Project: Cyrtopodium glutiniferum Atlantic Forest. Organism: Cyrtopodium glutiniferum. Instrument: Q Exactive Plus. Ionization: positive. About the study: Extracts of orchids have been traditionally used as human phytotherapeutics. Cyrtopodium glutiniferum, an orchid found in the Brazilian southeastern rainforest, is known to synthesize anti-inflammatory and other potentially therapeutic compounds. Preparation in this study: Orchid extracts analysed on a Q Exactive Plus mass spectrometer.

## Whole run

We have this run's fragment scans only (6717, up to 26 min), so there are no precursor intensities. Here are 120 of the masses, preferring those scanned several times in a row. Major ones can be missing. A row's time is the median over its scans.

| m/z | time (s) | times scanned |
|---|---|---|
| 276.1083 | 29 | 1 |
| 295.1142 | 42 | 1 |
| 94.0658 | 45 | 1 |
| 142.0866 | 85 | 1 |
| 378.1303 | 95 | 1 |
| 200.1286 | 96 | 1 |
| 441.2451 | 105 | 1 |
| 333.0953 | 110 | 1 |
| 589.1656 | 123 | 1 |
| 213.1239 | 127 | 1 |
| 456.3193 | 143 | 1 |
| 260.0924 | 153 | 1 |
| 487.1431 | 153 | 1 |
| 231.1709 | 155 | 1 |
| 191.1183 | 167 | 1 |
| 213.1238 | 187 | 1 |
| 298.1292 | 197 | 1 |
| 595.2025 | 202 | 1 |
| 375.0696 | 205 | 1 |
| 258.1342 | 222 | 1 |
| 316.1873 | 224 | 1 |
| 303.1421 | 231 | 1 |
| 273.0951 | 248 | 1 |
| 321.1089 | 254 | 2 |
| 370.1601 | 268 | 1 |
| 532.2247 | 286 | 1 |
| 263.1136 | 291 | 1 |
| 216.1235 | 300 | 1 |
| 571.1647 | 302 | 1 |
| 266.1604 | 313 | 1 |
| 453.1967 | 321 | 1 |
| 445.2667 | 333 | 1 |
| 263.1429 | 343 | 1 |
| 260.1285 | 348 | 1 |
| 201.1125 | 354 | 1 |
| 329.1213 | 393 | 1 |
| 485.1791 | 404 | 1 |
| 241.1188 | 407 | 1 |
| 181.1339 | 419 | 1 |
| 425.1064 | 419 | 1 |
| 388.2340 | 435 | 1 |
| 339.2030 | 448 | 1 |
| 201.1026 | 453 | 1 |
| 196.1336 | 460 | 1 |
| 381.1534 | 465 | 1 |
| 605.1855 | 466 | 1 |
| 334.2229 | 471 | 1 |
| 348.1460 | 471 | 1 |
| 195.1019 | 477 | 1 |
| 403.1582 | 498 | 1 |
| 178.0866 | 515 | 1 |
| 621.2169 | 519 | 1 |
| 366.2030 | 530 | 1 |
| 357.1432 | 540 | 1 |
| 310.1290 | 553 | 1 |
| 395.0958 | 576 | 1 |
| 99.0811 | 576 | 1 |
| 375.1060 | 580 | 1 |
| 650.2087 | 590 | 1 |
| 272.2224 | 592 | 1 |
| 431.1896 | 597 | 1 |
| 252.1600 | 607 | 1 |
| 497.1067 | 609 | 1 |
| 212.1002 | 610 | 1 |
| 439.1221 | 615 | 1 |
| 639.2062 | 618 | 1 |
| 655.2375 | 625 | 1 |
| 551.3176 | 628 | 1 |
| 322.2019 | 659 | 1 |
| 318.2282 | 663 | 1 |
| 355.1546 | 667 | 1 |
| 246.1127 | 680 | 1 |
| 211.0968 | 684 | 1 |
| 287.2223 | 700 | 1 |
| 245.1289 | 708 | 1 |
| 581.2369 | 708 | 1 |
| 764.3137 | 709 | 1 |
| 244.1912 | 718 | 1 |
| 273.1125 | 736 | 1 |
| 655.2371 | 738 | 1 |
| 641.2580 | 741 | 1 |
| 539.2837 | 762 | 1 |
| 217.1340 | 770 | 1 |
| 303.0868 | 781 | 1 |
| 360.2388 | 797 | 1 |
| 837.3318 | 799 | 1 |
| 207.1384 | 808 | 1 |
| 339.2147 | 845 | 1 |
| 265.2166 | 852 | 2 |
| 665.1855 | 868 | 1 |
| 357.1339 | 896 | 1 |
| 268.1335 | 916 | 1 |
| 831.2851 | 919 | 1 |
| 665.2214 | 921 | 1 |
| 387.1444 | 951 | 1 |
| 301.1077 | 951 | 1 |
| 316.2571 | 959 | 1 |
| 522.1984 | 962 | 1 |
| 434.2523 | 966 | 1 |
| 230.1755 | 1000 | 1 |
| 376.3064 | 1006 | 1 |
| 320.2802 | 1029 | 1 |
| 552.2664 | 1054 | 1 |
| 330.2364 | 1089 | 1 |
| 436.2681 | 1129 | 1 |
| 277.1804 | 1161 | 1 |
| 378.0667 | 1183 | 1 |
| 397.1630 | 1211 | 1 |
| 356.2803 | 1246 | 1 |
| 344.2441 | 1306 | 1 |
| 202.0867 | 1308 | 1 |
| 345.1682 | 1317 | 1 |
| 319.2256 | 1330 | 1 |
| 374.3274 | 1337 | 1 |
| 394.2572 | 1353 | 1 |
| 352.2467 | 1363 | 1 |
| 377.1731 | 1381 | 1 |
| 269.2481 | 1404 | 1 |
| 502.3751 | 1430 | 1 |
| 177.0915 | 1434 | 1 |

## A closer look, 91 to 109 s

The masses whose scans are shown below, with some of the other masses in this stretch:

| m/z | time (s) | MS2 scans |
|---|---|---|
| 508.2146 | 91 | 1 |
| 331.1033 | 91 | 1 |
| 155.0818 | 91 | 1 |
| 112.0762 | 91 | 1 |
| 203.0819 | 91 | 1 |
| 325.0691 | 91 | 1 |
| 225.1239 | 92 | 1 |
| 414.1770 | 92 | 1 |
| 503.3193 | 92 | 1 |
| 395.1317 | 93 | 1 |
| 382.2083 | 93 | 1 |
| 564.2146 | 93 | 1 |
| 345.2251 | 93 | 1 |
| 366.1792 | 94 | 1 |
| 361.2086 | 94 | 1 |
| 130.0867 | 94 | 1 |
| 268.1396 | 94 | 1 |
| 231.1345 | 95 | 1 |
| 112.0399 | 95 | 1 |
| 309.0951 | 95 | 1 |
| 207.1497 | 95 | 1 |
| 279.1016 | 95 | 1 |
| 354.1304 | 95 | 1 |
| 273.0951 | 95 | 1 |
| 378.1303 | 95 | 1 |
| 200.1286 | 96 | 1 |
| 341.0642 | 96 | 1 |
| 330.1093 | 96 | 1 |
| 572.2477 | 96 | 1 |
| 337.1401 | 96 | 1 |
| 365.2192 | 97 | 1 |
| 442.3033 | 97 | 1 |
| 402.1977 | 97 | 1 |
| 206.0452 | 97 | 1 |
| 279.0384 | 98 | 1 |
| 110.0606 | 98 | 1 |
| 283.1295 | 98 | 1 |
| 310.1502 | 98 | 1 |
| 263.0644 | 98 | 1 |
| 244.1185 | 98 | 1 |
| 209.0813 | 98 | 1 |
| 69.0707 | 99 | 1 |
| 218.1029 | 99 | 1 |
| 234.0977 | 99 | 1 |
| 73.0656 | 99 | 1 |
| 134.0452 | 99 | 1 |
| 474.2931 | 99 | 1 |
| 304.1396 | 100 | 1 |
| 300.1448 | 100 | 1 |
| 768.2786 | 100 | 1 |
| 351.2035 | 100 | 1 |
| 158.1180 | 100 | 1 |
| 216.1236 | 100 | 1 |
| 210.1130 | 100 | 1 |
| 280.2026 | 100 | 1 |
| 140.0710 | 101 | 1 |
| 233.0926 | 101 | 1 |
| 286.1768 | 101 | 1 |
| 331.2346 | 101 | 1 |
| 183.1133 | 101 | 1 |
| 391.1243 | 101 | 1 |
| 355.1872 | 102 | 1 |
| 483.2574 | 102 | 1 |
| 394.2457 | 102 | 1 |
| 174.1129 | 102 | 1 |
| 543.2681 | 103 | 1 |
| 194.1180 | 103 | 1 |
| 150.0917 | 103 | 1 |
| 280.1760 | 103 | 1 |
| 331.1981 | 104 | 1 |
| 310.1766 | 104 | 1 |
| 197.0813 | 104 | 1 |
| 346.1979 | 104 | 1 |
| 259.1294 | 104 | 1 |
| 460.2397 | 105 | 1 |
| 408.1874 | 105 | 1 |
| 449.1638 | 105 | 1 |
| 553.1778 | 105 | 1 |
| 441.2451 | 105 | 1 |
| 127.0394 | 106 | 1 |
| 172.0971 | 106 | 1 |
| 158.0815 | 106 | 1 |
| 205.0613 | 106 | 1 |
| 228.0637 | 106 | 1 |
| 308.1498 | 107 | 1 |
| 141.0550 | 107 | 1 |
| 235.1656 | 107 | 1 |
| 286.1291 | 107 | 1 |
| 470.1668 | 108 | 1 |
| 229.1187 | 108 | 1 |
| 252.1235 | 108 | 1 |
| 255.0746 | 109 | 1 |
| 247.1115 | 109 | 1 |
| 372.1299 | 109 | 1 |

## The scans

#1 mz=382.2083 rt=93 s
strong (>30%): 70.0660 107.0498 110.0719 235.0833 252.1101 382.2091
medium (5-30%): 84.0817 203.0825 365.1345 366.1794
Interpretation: Low-mass fragments fit 110.0719 C5H8N3+, 107.0498 C7H7O+, 84.0817 C5H10N+, 70.0660 C4H8N+.

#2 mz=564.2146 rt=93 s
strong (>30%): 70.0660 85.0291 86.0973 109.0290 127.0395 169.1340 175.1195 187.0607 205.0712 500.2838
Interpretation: Ion formula probably C20H38NO17+.
Assigned peaks: 85.0291 C4H5O2+; 109.0290 C6H5O2+; 127.0395 C6H7O3+; 187.0607 C8H11O5+; 205.0712 C8H13O6+

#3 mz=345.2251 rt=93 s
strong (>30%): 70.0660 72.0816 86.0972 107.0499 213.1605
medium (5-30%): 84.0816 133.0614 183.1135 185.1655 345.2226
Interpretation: Ion formula probably C14H29N6O4+. This spectrum alone may not be enough to confirm it.
Chance of each structure for C14H28N6O4 [M+H]+: Arg-Val-Ala, CC(NC(=O)C(NC(=O)C(N)CCCN=C(N)N)C(C)C)C(=O)O 0.27; not listed 0.73
Assigned peaks: 70.0660 C4H8N+; 72.0816 C4H10N+; 84.0816 C5H10N+; 86.0972 C5H12N+; 107.0499 C7H7O+; 133.0614 C4H9N2O3+; 183.1135 C9H15N2O2+; 185.1655 C10H21N2O+; 213.1605 C11H21N2O2+; 345.2226 precursor

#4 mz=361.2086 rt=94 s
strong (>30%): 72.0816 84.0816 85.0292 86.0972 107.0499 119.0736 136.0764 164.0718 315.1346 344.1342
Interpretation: Low-mass fragments fit 136.0764 C8H10NO+, 107.0499 C7H7O+, 86.0972 C5H12N+, 85.0292 C4H5O2+, 84.0816 C5H10N+, 72.0816 C4H10N+.

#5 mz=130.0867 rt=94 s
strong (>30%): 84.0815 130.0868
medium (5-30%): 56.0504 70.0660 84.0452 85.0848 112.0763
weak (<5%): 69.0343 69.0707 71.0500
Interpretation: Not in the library, but it fragments like 4-Piperidinecarboxamide (NC(=O)C1CCNCC1) offset by +0.9840 = +O -HN. Ion C6H12NO2+, neutral C6H11NO2. The link is tentative.
Assigned peaks: 56.0504 C3H6N+; 69.0343 C4H5O+; 69.0707 C5H9+; 84.0815 C5H10N+; 112.0763 C6H10NO+; 130.0868 precursor

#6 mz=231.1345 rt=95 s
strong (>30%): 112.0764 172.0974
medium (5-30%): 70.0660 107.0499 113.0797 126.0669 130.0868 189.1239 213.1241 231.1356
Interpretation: Likely formula C10H18N2O4 ([M+H]+, ion C10H19N2O4+). Likely class: Carboxylic acids and derivatives.
Assigned peaks: 70.0660 C4H8N+; 107.0499 C7H7O+; 112.0764 C6H10NO+; 130.0868 C6H12NO2+; 172.0974 C8H14NO3+; 189.1239 C8H17N2O3+; 213.1241 C10H17N2O3+; 231.1356 precursor

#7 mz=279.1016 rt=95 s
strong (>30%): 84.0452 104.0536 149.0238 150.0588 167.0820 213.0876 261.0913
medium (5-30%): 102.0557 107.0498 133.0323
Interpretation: Composition C10H19N2O5S+; not identified further.
Assigned peaks: 84.0452 C4H6NO+; 102.0557 C4H8NO2+; 104.0536 C4H10NS+; 107.0498 C7H7O+; 133.0323 C5H9O2S+; 149.0238 C8H5O3+; 150.0588 C5H12NO2S+; 167.0820 C8H11N2O2+; 213.0876 C9H13N2O4+; 261.0913 C10H17N2O4S+

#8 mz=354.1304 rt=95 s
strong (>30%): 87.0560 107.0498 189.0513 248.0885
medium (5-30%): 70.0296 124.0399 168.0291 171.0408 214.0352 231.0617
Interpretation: Likely formula C15H19N3O7 ([M+H]+, ion C15H20N3O7+).
Assigned peaks: 70.0296 C3H4NO+; 87.0560 C3H7N2O+; 107.0498 C7H7O+; 124.0399 C6H6NO2+; 171.0408 C6H7N2O4+; 189.0513 C6H9N2O5+; 214.0352 C8H8NO6+; 231.0617 C8H11N2O6+; 248.0885 C8H14N3O6+

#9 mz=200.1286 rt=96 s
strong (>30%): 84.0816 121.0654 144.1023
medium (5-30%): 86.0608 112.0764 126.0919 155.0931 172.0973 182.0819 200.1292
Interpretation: Composition C10H18NO3+; not identified further.
Assigned peaks: 84.0816 C5H10N+; 86.0608 C4H8NO+; 112.0764 C6H10NO+; 121.0654 C8H9O+; 126.0919 C7H12NO+; 144.1023 C7H14NO2+; 172.0973 C8H14NO3+; 200.1292 precursor

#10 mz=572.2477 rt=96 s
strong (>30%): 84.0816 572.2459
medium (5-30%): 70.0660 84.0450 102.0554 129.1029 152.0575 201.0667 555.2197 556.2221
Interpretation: Low-mass fragments fit 129.1029 C6H13N2O+, 102.0554 C4H8NO2+, 84.0816 C5H10N+, 84.0450 C4H6NO+, 70.0660 C4H8N+.

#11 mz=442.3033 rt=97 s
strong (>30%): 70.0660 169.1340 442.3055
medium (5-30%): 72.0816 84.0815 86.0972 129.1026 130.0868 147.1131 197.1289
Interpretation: Likely formula C21H39N5O5 ([M+H]+, ion C21H40N5O5+). Likely class: Polypeptides.
Chance of each structure for C21H39N5O5 [M+H]+: CC(C)C(N)C(=O)N1CCCC1C(=O)NC(C(=O)NC(CCCCN)C(=O)O)C(C)C (in silico) 0.15; not listed 0.85
Assigned peaks: 70.0660 C4H8N+; 72.0816 C4H10N+; 84.0815 C5H10N+; 86.0972 C5H12N+; 129.1026 C6H13N2O+; 130.0868 C6H12NO2+; 147.1131 C6H15N2O2+; 169.1340 C9H17N2O+; 197.1289 C10H17N2O2+; 442.3055 precursor

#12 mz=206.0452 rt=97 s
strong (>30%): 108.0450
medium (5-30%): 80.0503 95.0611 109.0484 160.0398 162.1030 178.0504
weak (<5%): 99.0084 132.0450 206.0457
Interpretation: Composition C10H8NO4+; not identified further.
Assigned peaks: 108.0450 C6H6NO+; 160.0398 C9H6NO2+; 178.0504 C9H8NO3+; 206.0457 precursor

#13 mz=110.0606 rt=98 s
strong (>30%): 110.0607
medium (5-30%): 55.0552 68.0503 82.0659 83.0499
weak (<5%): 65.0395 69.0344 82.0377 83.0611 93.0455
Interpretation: Composition C6H8NO+; not identified further.
Assigned peaks: 55.0552 C4H7+; 65.0395 C5H5+; 68.0503 C4H6N+; 69.0344 C4H5O+; 82.0659 C5H8N+; 83.0499 C5H7O+; 110.0607 precursor

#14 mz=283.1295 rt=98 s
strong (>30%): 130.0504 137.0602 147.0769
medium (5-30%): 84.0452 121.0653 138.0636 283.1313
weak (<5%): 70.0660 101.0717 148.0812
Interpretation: Likely formula C13H18N2O5 ([M+H]+, ion C13H19N2O5+). Likely class: Carboxylic acids and derivatives.
Chance of each structure for C13H18N2O5 [M+H]+: COc1cc(CNC(CCC(N)=O)C(=O)O)ccc1O 0.13; COc1cc(CNC(=O)CCC(N)C(=O)O)ccc1O (in silico) 0.06; not listed 0.81
Assigned peaks: 70.0660 C4H8N+; 84.0452 C4H6NO+; 101.0717 C4H9N2O+; 121.0653 C8H9O+; 130.0504 C5H8NO3+; 137.0602 C8H9O2+; 147.0769 C5H11N2O3+; 283.1313 precursor

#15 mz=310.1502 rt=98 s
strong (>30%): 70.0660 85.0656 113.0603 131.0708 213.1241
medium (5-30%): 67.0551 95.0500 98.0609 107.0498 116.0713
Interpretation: Composition C12H24NO8+; not identified further.
Assigned peaks: 67.0551 C5H7+; 85.0656 C5H9O+; 95.0500 C6H7O+; 107.0498 C7H7O+; 113.0603 C6H9O2+; 131.0708 C6H11O3+

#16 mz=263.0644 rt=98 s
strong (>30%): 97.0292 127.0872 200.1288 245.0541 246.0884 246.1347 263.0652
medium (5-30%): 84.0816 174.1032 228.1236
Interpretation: Ion formula probably C10H12N2NaO5+. Another ion of the same compound would help confirm this.
Assigned peaks: 84.0816 C5H10N+; 97.0292 C5H5O2+; 127.0872 C6H11N2O+; 245.0541 C10H10N2NaO4+; 263.0652 precursor

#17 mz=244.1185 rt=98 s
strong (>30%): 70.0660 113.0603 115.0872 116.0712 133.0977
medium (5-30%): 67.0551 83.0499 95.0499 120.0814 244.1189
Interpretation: Composition C11H18NO5+; not identified further.
Assigned peaks: 67.0551 C5H7+; 70.0660 C4H8N+; 83.0499 C5H7O+; 95.0499 C6H7O+; 113.0603 C6H9O2+; 116.0712 C5H10NO2+; 120.0814 C8H10N+; 244.1189 precursor

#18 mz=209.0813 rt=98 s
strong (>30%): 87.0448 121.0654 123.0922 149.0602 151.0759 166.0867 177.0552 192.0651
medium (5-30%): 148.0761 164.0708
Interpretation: Composition C11H13O4+; not identified further.
Assigned peaks: 87.0448 C4H7O2+; 121.0654 C8H9O+; 149.0602 C9H9O2+; 151.0759 C9H11O2+; 177.0552 C10H9O3+

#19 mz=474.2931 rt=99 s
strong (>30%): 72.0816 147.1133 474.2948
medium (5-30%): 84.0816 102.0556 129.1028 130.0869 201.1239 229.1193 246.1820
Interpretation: Likely formula C21H39N5O7 ([M+H]+, ion C21H40N5O7+).
Assigned peaks: 72.0816 C4H10N+; 84.0816 C5H10N+; 102.0556 C4H8NO2+; 129.1028 C6H13N2O+; 130.0869 C6H12NO2+; 147.1133 C6H15N2O2+; 201.1239 C9H17N2O3+; 229.1193 C10H17N2O4+; 246.1820 C11H24N3O3+; 474.2948 precursor

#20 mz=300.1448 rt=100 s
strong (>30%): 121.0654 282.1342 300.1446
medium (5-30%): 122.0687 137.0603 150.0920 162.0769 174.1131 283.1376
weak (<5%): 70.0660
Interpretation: Composition C14H22NO6+; not identified further.
Assigned peaks: 70.0660 C4H8N+; 121.0654 C8H9O+; 137.0603 C8H9O2+; 150.0920 C9H12NO+; 162.0769 C6H12NO4+; 174.1131 C8H16NO3+; 300.1446 precursor

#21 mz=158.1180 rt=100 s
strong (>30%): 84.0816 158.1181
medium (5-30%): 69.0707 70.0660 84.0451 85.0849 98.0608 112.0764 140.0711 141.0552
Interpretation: Likely formula C8H15NO2 ([M+H]+, ion C8H16NO2+).
Assigned peaks: 69.0707 C5H9+; 70.0660 C4H8N+; 84.0451 C4H6NO+; 84.0816 C5H10N+; 98.0608 C5H8NO+; 112.0764 C6H10NO+; 158.1181 precursor

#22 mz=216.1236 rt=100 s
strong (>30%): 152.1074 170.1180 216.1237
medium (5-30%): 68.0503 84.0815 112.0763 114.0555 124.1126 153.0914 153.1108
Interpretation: Likely formula C10H17NO4 ([M+H]+, ion C10H18NO4+).
Assigned peaks: 68.0503 C4H6N+; 84.0815 C5H10N+; 112.0763 C6H10NO+; 114.0555 C5H8NO2+; 124.1126 C8H14N+; 152.1074 C9H14NO+; 153.0914 C9H13O2+; 170.1180 C9H16NO2+; 216.1237 precursor

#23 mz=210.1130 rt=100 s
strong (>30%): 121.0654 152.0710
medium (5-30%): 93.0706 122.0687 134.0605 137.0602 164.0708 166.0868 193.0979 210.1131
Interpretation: Likely formula C11H15NO3 ([M+H]+, ion C11H16NO3+).
Assigned peaks: 93.0706 C7H9+; 121.0654 C8H9O+; 134.0605 C8H8NO+; 137.0602 C8H9O2+; 152.0710 C8H10NO2+; 164.0708 C9H10NO2+; 166.0868 C9H12NO2+; 210.1131 precursor

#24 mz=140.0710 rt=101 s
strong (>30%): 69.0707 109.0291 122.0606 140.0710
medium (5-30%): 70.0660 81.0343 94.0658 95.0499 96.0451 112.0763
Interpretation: Composition C7H10NO2+; not identified further.
Assigned peaks: 69.0707 C5H9+; 70.0660 C4H8N+; 81.0343 C5H5O+; 94.0658 C6H8N+; 95.0499 C6H7O+; 96.0451 C5H6NO+; 109.0291 C6H5O2+; 112.0763 C6H10NO+; 122.0606 C7H8NO+; 140.0710 precursor

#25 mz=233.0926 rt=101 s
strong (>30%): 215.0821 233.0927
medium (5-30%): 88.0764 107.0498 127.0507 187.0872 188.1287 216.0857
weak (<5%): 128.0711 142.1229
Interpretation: Likely formula C12H12N2O3 ([M+H]+, ion C12H13N2O3+).
Assigned peaks: 107.0498 C7H7O+; 127.0507 C5H7N2O2+; 128.0711 C6H10NO2+; 187.0872 C11H11N2O+; 215.0821 C12H11N2O2+; 233.0927 precursor

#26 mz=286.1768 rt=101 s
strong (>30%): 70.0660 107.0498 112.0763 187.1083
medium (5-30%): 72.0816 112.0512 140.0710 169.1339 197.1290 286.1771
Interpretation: Likely formula C13H23N3O4 ([M+H]+, ion C13H24N3O4+).
Assigned peaks: 70.0660 C4H8N+; 72.0816 C4H10N+; 107.0498 C7H7O+; 112.0512 C4H6N3O+; 112.0763 C6H10NO+; 140.0710 C7H10NO2+; 169.1339 C9H17N2O+; 187.1083 C8H15N2O3+; 197.1290 C10H17N2O2+; 286.1771 precursor

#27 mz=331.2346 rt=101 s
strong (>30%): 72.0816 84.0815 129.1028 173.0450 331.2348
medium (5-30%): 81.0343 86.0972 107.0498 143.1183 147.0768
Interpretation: Likely formula C15H30N4O4 ([M+H]+, ion C15H31N4O4+).
Chance of each structure for C15H30N4O4 [M+H]+: Lys-Ala-Ile, CCC(C)C(NC(=O)C(C)NC(=O)C(N)CCCCN)C(=O)O 0.20; not listed 0.80
Assigned peaks: 72.0816 C4H10N+; 81.0343 C5H5O+; 84.0815 C5H10N+; 86.0972 C5H12N+; 107.0498 C7H7O+; 129.1028 C6H13N2O+; 143.1183 C7H15N2O+; 147.0768 C5H11N2O3+; 173.0450 C5H7N3O4+•; 331.2348 precursor

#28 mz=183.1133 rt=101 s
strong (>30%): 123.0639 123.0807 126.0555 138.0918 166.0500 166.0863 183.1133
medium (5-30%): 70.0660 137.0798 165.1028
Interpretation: Ion formula probably C9H15N2O2+.
Assigned peaks: 70.0660 C4H8N+; 123.0807 C8H11O+; 126.0555 C6H8NO2+; 138.0918 C8H12NO+; 165.1028 C9H13N2O+; 166.0863 C9H12NO2+; 183.1133 precursor

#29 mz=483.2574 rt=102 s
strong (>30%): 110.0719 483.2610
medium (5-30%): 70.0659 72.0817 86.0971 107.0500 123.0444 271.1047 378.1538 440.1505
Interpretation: Likely formula C21H34N6O7 ([M+H]+, ion C21H35N6O7+). Likely class: Polypeptides.
Assigned peaks: 70.0659 C4H8N+; 72.0817 C4H10N+; 86.0971 C5H12N+; 107.0500 C7H7O+; 110.0719 C5H8N3+; 123.0444 C7H7O2+; 271.1047 C10H15N4O5+; 483.2610 precursor

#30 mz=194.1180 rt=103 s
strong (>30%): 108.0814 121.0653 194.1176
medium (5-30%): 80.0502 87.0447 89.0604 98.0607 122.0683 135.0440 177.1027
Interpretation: Likely formula C11H15NO2 ([M+H]+, ion C11H16NO2+).
Assigned peaks: 80.0502 C5H6N+; 87.0447 C4H7O2+; 98.0607 C5H8NO+; 108.0814 C7H10N+; 121.0653 C8H9O+; 135.0440 C8H7O2+; 194.1176 precursor

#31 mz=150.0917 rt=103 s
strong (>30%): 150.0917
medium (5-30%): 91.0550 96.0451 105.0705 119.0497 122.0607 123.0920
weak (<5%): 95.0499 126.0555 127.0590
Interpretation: Composition C9H12NO+; not identified further.
Assigned peaks: 91.0550 C7H7+; 95.0499 C6H7O+; 96.0451 C5H6NO+; 105.0705 C8H9+; 119.0497 C8H7O+; 122.0607 C7H8NO+; 150.0917 precursor

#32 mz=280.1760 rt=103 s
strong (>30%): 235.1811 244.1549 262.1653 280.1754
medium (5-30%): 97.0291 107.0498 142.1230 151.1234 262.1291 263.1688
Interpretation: Likely formula C12H25NO6 ([M+H]+, ion C12H26NO6+).

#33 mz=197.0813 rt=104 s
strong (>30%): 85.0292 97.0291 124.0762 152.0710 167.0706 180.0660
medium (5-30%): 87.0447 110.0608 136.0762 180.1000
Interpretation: Neutral losses: CH2O to 167.0706. Low-mass fragments fit 136.0762 C8H10NO+, 124.0762 C7H10NO+, 97.0291 C5H5O2+, 87.0447 C4H7O2+, 85.0292 C4H5O2+.

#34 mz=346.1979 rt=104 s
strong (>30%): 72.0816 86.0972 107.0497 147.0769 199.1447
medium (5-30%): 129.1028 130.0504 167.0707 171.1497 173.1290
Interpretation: Likely formula C15H27N3O6 ([M+H]+, ion C15H28N3O6+).
Chance of each structure for C15H27N3O6 [M+H]+: Val-Val-Glu, CC(C)C(N)C(=O)NC(C(=O)NC(CCC(=O)O)C(=O)O)C(C)C 0.19; Val-Glu-Val, CC(C)C(N)C(=O)NC(CCC(=O)O)C(=O)NC(C(=O)O)C(C)C 0.06; CC(C)CC(N)C(=O)NC(C)(C)C(=O)NC(CCC(=O)O)C(=O)O 0.05; Ile-Val-Asp, CCC(C)C(N)C(=O)NC(C(=O)NC(CC(=O)O)C(=O)O)C(C)C 0.03; not listed 0.67
Assigned peaks: 72.0816 C4H10N+; 86.0972 C5H12N+; 107.0497 C7H7O+; 129.1028 C6H13N2O+; 130.0504 C5H8NO3+; 147.0769 C5H11N2O3+; 167.0707 C9H11O3+; 171.1497 C9H19N2O+; 173.1290 C8H17N2O2+; 199.1447 C10H19N2O2+

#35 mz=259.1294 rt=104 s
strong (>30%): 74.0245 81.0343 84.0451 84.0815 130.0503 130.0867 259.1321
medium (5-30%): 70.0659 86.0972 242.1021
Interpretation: Likely formula C11H18N2O5 ([M+H]+, ion C11H19N2O5+).
Assigned peaks: 70.0659 C4H8N+; 74.0245 C2H4NO2+; 81.0343 C5H5O+; 84.0451 C4H6NO+; 84.0815 C5H10N+; 86.0972 C5H12N+; 130.0503 C5H8NO3+; 130.0867 C6H12NO2+; 259.1321 precursor

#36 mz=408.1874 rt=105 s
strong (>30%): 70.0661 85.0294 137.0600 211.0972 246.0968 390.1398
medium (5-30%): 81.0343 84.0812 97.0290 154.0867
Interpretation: Composition C17H30NO10+; not identified further.
Assigned peaks: 81.0343 C5H5O+; 85.0294 C4H5O2+; 97.0290 C5H5O2+; 137.0600 C8H9O2+; 154.0867 C8H12NO2+; 211.0972 C11H15O4+

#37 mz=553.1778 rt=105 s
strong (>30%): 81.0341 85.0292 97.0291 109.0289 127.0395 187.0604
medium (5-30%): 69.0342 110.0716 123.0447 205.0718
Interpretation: Composition C22H33O16+; not identified further.
Assigned peaks: 69.0342 C4H5O+; 81.0341 C5H5O+; 85.0292 C4H5O2+; 97.0291 C5H5O2+; 109.0289 C6H5O2+; 123.0447 C7H7O2+; 127.0395 C6H7O3+; 187.0604 C8H11O5+; 205.0718 C8H13O6+

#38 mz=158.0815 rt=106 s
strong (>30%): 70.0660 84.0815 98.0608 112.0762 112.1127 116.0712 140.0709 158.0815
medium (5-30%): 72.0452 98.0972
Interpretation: Composition C7H12NO3+; not identified further.
Assigned peaks: 70.0660 C4H8N+; 72.0452 C3H6NO+; 84.0815 C5H10N+; 98.0608 C5H8NO+; 112.0762 C6H10NO+; 116.0712 C5H10NO2+; 140.0709 C7H10NO2+; 158.0815 precursor

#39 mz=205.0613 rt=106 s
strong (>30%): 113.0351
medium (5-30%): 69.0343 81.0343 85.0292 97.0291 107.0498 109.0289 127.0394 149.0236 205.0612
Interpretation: Likely formula C10H8N2O3 ([M+H]+, ion C10H9N2O3+).
Assigned peaks: 69.0343 C4H5O+; 81.0343 C5H5O+; 85.0292 C4H5O2+; 97.0291 C5H5O2+; 107.0498 C7H7O+; 109.0289 C6H5O2+; 113.0351 C4H5N2O2+; 127.0394 C6H7O3+; 149.0236 C8H5O3+; 205.0612 precursor

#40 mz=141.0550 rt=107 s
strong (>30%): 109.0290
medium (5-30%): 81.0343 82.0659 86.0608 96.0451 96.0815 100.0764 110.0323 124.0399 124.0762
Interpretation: Likely formula C7H8O3 ([M+H]+, ion C7H9O3+).
Chance of each structure for C7H8O3 [M+H]+: 2-Methoxyhydroquinone, COc1cc(O)ccc1O 0.16; 3-Methoxycatechol, COc1cccc(O)c1O 0.12; 2-methoxyresorcinol, COc1c(O)cccc1O 0.04; 4-methoxybenzene-1,3-diol, COc1ccc(O)cc1O 0.04; not listed 0.64
Assigned peaks: 81.0343 C5H5O+; 109.0290 C6H5O2+

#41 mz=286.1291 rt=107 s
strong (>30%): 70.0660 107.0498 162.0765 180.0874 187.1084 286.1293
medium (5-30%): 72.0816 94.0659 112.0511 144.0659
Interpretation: Likely formula C13H19NO6 ([M+H]+, ion C13H20NO6+).
Assigned peaks: 70.0660 C4H8N+; 72.0816 C4H10N+; 94.0659 C6H8N+; 107.0498 C7H7O+; 144.0659 C6H10NO3+; 162.0765 C6H12NO4+; 180.0874 C6H14NO5+; 286.1293 precursor

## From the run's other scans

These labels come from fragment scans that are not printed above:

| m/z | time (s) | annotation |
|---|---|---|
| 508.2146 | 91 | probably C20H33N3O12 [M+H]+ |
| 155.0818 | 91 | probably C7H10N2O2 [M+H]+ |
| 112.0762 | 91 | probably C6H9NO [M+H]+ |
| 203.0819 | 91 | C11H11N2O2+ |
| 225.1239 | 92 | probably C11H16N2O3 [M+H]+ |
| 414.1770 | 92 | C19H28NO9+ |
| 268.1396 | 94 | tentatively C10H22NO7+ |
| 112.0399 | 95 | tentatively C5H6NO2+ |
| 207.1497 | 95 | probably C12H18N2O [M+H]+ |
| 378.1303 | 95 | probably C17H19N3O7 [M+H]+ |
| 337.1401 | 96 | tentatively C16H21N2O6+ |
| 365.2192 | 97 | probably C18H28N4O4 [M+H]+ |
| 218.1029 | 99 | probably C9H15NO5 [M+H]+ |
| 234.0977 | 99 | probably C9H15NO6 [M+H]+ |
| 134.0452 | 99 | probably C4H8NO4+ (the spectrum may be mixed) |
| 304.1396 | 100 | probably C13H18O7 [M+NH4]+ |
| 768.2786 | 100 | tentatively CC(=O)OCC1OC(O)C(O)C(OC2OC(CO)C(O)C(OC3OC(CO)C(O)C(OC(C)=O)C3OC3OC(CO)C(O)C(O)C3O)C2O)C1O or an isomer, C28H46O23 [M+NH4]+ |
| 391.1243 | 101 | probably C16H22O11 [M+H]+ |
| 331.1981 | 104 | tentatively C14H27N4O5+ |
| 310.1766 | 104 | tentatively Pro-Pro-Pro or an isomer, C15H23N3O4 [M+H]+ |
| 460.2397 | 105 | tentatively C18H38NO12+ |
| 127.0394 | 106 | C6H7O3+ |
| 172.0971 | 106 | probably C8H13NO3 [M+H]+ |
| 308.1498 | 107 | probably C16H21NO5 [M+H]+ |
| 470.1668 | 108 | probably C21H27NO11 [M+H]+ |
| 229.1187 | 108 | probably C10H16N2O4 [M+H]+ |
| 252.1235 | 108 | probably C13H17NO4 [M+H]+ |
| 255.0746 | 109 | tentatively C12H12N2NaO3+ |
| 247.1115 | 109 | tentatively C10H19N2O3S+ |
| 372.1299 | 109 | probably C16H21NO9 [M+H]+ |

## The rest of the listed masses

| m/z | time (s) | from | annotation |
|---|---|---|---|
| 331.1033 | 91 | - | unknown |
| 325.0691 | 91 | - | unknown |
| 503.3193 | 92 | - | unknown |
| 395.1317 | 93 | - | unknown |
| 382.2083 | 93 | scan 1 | unknown |
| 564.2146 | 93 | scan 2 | tentatively C20H38NO17+ |
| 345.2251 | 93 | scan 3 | tentatively C14H29N6O4+ |
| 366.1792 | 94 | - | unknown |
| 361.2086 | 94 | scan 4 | unknown |
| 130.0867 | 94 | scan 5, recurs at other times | C6H12NO2+ (perhaps background, or a peak's tail) |
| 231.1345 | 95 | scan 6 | probably C10H18N2O4 [M+H]+ |
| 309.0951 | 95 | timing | probably [M+Na]+ of the molecule that gives 304.1396 (C13H18O7) |
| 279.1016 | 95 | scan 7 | C10H19N2O5S+ |
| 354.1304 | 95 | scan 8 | probably C15H19N3O7 [M+H]+ |
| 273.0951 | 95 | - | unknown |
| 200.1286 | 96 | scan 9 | C10H18NO3+ |
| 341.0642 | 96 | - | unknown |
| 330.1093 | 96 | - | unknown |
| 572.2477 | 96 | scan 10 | unknown |
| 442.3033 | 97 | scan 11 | probably C21H39N5O5 [M+H]+ |
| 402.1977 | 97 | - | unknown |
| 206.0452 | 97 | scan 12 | C10H8NO4+ |
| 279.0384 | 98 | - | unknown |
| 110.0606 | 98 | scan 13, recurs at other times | C6H8NO+ (perhaps background, or a peak's tail) |
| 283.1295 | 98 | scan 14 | probably C13H18N2O5 [M+H]+ |
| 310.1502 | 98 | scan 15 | C12H24NO8+ |
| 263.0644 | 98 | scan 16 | tentatively C10H12N2NaO5+ |
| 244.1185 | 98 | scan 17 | C11H18NO5+ |
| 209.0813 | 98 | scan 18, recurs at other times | C11H13O4+ (perhaps background, or a peak's tail) |
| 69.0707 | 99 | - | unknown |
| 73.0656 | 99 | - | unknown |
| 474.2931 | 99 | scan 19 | probably C21H39N5O7 [M+H]+ |
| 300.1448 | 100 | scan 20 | C14H22NO6+ |
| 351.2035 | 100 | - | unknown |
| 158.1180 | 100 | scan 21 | probably C8H15NO2 [M+H]+ |
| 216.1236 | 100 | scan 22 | probably C10H17NO4 [M+H]+ |
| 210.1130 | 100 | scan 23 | probably C11H15NO3 [M+H]+ |
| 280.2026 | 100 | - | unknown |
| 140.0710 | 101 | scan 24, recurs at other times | C7H10NO2+ (perhaps background, or a peak's tail) |
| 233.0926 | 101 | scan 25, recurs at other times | probably C12H12N2O3 [M+H]+ (perhaps background, or a peak's tail) |
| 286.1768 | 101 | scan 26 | probably C13H23N3O4 [M+H]+ |
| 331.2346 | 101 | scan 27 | probably C15H30N4O4 [M+H]+ |
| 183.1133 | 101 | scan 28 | tentatively C9H15N2O2+ |
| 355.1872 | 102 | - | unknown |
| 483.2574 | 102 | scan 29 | probably C21H34N6O7 [M+H]+ |
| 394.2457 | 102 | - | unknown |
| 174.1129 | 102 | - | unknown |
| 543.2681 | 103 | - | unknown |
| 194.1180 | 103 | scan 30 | probably C11H15NO2 [M+H]+ |
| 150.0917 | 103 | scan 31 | C9H12NO+ |
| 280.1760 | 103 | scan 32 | probably C12H25NO6 [M+H]+ |
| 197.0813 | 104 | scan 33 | unknown |
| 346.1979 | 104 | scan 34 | probably C15H27N3O6 [M+H]+ |
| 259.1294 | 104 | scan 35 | probably C11H18N2O5 [M+H]+ |
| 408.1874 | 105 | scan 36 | C17H30NO10+ |
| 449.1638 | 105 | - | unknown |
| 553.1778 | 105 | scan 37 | C22H33O16+ |
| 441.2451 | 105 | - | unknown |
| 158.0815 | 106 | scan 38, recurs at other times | C7H12NO3+ (perhaps background, or a peak's tail) |
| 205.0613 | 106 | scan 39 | probably C10H8N2O3 [M+H]+ |
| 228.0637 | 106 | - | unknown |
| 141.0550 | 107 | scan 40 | probably C7H8O3 [M+H]+ |
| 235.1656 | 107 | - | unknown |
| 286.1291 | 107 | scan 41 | probably C13H19NO6 [M+H]+ |

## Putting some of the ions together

- At 100 s, 2 masses probably come from one molecule, C13H18O7: 304.1396 [M+NH4]+ and 309.0951 [M+Na]+.